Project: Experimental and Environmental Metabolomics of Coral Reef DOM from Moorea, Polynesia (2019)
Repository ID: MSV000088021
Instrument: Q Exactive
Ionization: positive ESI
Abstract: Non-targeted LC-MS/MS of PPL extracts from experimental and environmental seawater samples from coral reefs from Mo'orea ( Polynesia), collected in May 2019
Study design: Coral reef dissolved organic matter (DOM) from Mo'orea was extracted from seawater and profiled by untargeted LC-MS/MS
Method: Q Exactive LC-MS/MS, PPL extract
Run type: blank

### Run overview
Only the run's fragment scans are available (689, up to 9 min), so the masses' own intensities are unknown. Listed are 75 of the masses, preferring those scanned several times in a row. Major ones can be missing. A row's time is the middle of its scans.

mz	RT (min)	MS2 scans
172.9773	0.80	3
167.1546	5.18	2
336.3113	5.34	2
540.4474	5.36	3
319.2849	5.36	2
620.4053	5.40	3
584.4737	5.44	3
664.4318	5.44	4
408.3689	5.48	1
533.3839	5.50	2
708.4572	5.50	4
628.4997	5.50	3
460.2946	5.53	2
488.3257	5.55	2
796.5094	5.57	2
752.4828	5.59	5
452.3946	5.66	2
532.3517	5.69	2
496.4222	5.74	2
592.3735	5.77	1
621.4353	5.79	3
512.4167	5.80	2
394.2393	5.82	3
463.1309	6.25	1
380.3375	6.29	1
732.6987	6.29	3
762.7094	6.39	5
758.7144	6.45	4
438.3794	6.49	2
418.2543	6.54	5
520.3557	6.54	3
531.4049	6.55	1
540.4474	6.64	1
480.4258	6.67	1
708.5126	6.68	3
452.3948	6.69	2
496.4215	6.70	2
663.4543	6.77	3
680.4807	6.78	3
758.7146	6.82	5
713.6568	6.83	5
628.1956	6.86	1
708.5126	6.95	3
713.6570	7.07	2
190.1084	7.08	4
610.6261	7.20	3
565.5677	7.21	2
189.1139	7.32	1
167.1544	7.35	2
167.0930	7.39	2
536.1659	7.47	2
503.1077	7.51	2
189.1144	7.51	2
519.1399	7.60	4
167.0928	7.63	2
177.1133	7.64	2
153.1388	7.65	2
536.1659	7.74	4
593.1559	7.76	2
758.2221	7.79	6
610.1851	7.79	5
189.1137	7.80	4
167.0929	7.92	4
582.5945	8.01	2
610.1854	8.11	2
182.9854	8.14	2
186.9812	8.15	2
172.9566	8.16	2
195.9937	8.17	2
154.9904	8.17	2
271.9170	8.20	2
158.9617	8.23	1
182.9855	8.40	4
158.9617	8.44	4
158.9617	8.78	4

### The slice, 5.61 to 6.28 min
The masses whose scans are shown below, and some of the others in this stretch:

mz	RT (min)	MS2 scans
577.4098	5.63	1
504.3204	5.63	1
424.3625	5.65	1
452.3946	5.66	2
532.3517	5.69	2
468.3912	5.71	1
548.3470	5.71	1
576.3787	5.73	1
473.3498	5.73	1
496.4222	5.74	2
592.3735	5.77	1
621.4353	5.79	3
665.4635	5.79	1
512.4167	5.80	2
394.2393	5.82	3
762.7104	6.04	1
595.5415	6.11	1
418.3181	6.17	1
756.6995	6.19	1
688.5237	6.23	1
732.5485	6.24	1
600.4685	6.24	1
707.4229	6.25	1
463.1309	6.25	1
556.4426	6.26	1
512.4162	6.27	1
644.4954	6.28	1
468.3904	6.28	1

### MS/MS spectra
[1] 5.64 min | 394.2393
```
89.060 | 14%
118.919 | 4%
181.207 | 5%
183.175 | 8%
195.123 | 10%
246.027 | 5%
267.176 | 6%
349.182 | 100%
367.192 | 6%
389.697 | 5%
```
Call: Losses from the precursor: C2H7N to 349.182. Small ions: 89.060 C4H9O2+.

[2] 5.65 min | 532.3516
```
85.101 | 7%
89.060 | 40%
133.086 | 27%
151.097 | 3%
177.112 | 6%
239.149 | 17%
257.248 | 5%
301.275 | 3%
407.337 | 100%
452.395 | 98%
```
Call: Tentatively CCCCCCCCCCCCCCOCCOCCOCCOCCOCCOS(=O)(=O)O or a related isomer (C24H50O9S, [M+NH4]+). A better scan would help confirm this. Estimated probability 0.51.
Peak formulas, by exact mass: 85.101 = C6H13+; 89.060 = C4H9O2+; 133.086 = C6H13O3+; 177.112 = C8H17O4+; 239.149 = C10H23O6+; 257.248 = C16H33O2+; 407.337 = C22H47O6+

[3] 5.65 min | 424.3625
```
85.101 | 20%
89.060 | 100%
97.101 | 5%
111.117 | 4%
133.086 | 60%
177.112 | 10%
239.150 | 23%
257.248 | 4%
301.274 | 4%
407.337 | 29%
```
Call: [M+NH4]+ of C22H46O6; probably Laureth-5, CCCCCCCCCCCCOCCOCCOCCOCCOCCO or a near isomer. Estimated probability 0.81. Likely class: Organooxygen compounds.
Peak formulas, by exact mass: 85.101 = C6H13+; 97.101 = C7H13+; 239.150 = C10H23O6+; 407.337 = C22H47O6+

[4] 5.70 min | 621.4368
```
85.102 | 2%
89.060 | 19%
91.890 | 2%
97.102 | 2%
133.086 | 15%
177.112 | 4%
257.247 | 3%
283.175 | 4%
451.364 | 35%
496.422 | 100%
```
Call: Small ions: 133.086 C6H13O3+, 89.060 C4H9O2+.

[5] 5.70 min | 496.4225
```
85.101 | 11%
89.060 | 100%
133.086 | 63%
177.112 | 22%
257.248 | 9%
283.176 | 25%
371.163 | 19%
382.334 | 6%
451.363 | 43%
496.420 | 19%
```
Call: Tentatively 3,6,9,12,15,18-Hexaoxadotriacontan-1-ol, CCCCCCCCCCCCCCOCCOCCOCCOCCOCCOCCO or a related isomer (C26H54O7, [M+NH4]+). Estimated probability 0.60. Likely class: Organooxygen compounds.
Peak formulas, by exact mass: 85.101 = C6H13+; 257.248 = C16H33O2+; 283.176 = C12H27O7+; 451.363 = C24H51O7+; 496.420 = C26H58NO7+ precursor

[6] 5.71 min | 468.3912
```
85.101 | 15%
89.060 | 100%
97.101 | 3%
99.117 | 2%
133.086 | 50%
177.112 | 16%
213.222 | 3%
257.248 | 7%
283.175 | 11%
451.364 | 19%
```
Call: Likely formula C24H50O7 ([M+NH4]+, ion C24H54NO7+). Estimated probability 0.82.
Peak formulas, by exact mass: 85.101 = C6H13+; 257.248 = C16H33O2+; 283.175 = C12H27O7+; 451.364 = C24H51O7+
Structure candidates for C24H50O7 [M+NH4]+, most likely first: 0.38 Hexaethylene glycol monododecyl ether, CCCCCCCCCCCCOCCOCCOCCOCCOCCOCCO; 0.05 CCCCCCCCCCC(C)OCCOCCOCCOCCOCCOCCO (in silico); 0.57 other

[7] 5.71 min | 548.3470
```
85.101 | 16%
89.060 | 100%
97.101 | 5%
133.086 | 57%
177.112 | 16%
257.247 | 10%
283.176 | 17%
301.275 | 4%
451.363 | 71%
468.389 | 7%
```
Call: Tentatively CCCCCCCCCCCCOCCOCCOCCOCCOCCOCCOS(=O)(=O)O or a related isomer (C24H50O10S, [M+NH4]+). Estimated probability 0.70. Likely class: Organic sulfuric acids and derivatives.
Peak formulas, by exact mass: 85.101 = C6H13+; 89.060 = C4H9O2+; 97.101 = C7H13+; 133.086 = C6H13O3+; 177.112 = C8H17O4+; 257.247 = C16H33O2+; 283.176 = C12H27O7+; 301.275 = C18H37O3+; 451.363 = C24H51O7+

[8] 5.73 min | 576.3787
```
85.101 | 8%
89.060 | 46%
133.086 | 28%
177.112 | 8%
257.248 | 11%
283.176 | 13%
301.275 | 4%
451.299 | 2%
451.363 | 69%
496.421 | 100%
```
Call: Likely formula C26H54O10S ([M+NH4]+, ion C26H58NO10S+). Estimated probability 0.86. Likely class: Organic sulfuric acids and derivatives. A better scan would help confirm this.
Peak formulas, by exact mass: 85.101 = C6H13+; 89.060 = C4H9O2+; 133.086 = C6H13O3+; 177.112 = C8H17O4+; 257.248 = C16H33O2+; 283.176 = C12H27O7+; 301.275 = C18H37O3+; 451.363 = C24H51O7+
Structure candidates for C26H54O10S [M+NH4]+, most likely first: 0.43 CCCCCCCCCCCCCCOCCOCCOCCOCCOCCOCCOS(=O)(=O)O; 0.57 other

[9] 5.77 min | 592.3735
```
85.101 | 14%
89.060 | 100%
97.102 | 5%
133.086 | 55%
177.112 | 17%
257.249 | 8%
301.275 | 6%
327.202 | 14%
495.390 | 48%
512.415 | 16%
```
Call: Tentatively CCCCCCCCCCCCOCCOCCOCCOCCOCCOCCOCCOS(=O)(=O)O or a related isomer (C26H54O11S, [M+NH4]+). Estimated probability 0.57.
Peak formulas, by exact mass: 85.101 = C6H13+; 89.060 = C4H9O2+; 97.102 = C7H13+; 133.086 = C6H13O3+; 177.112 = C8H17O4+; 301.275 = C18H37O3+; 327.202 = C14H31O8+; 495.390 = C26H55O8+

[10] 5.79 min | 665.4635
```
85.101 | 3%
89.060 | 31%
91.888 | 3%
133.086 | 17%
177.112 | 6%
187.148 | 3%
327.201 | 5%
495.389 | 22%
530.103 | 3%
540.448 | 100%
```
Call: Small ions: 133.086 C6H13O3+, 89.060 C4H9O2+.

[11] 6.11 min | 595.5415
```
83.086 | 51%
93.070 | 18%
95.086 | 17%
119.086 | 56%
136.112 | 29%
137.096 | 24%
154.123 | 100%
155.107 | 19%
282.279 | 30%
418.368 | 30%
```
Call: Ion formula probably C36H71N2O4+. This ion alone may not settle the call. Estimated probability 0.57.
Peak formulas, by exact mass: 83.086 = C6H11+; 93.070 = C7H9+; 95.086 = C7H11+; 119.086 = C9H11+; 136.112 = C9H14N+; 137.096 = C9H13O+; 154.123 = C9H16NO+; 155.107 = C9H15O2+; 282.279 = C18H36NO+

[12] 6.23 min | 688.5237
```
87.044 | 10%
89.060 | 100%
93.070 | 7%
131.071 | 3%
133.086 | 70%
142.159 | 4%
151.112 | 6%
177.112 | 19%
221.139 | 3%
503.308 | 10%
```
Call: Likely formula C34H70O12 ([M+NH4]+, ion C34H74NO12+). Estimated probability 0.87. Likely class: Organooxygen compounds.
Peak formulas, by exact mass: 87.044 = C4H7O2+; 89.060 = C4H9O2+; 93.070 = C7H9+; 133.086 = C6H13O3+; 151.112 = C10H15O+; 177.112 = C8H17O4+; 503.308 = C22H47O12+
Structure candidates for C34H70O12 [M+NH4]+, most likely first: 0.36 CCCCCCCCCCCCOCCOCCOCCOCCOCCOCCOCCOCCOCCOCCOCCO; 0.04 CCCCCCCCCCC(C)OCCOCCOCCOCCOCCOCCOCCOCCOCCOCCOCCO (in silico); 0.60 other

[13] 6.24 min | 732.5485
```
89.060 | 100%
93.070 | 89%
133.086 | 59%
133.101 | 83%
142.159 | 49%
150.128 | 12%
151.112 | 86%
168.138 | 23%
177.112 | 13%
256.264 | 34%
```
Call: Ion formula probably C36H78NO13+. A better scan would help confirm this. Estimated probability 0.83.
Peak formulas, by exact mass: 89.060 = C4H9O2+; 93.070 = C7H9+; 133.086 = C6H13O3+; 133.101 = C10H13+; 150.128 = C10H16N+; 151.112 = C10H15O+; 168.138 = C10H18NO+; 177.112 = C8H17O4+; 256.264 = C16H34NO+

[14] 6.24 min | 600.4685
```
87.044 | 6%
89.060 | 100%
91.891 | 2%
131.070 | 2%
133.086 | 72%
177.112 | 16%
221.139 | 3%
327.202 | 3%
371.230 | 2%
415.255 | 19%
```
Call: [M+NH4]+ of C30H62O10; probably Polidocanol, CCCCCCCCCCCCOCCOCCOCCOCCOCCOCCOCCOCCOCCO or a near isomer. Estimated probability 0.86. Likely class: Organooxygen compounds.
Peak formulas, by exact mass: 87.044 = C4H7O2+; 89.060 = C4H9O2+; 133.086 = C6H13O3+; 177.112 = C8H17O4+; 415.255 = C18H39O10+

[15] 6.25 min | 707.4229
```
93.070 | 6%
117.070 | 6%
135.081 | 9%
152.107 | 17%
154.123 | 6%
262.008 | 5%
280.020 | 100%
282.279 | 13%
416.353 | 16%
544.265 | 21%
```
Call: Small ions: 154.123 C9H16NO+, 152.107 C9H14NO+, 135.081 C9H11O+, 117.070 C9H9+, 93.070 C7H9+.

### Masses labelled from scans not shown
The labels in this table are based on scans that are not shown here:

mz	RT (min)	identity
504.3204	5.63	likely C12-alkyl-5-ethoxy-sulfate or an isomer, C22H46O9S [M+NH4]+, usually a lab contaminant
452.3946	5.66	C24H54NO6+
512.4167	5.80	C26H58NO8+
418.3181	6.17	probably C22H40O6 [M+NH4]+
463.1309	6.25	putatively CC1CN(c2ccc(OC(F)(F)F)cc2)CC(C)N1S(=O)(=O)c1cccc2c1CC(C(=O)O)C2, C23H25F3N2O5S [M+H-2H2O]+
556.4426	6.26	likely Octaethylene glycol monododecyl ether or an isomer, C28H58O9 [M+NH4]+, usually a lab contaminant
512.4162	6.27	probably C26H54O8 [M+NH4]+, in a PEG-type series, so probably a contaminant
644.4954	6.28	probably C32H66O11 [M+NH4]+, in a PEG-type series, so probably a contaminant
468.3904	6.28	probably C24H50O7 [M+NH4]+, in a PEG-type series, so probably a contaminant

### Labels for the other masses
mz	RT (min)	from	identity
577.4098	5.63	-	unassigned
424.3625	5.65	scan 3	likely Laureth-5 or an isomer, C22H46O6 [M+NH4]+, usually a lab contaminant
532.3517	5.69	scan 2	tentatively CCCCCCCCCCCCCCOCCOCCOCCOCCOCCOS(=O)(=O)O or an isomer, C24H50O9S [M+NH4]+, usually a lab contaminant
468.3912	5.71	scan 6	probably C24H50O7 [M+NH4]+
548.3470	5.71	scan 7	tentatively CCCCCCCCCCCCOCCOCCOCCOCCOCCOCCOS(=O)(=O)O or an isomer, C24H50O10S [M+NH4]+, usually a lab contaminant
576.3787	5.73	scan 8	probably C26H54O10S [M+NH4]+
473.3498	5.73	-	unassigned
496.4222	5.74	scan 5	tentatively 3,6,9,12,15,18-Hexaoxadotriacontan-1-ol or an isomer, C26H54O7 [M+NH4]+, usually a lab contaminant
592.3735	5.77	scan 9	tentatively CCCCCCCCCCCCOCCOCCOCCOCCOCCOCCOCCOS(=O)(=O)O or an isomer, C26H54O11S [M+NH4]+, usually a lab contaminant
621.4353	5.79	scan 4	unassigned
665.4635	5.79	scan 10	unassigned
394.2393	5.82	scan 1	unassigned
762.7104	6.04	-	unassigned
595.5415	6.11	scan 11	tentatively C36H71N2O4+
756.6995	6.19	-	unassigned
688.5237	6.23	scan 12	probably C34H70O12 [M+NH4]+, in a PEG-type series, so probably a contaminant
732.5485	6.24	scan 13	tentatively C36H78NO13+, in a PEG-type series, so probably a contaminant
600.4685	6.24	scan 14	likely Polidocanol or an isomer, C30H62O10 [M+NH4]+, usually a lab contaminant
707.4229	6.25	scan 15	unassigned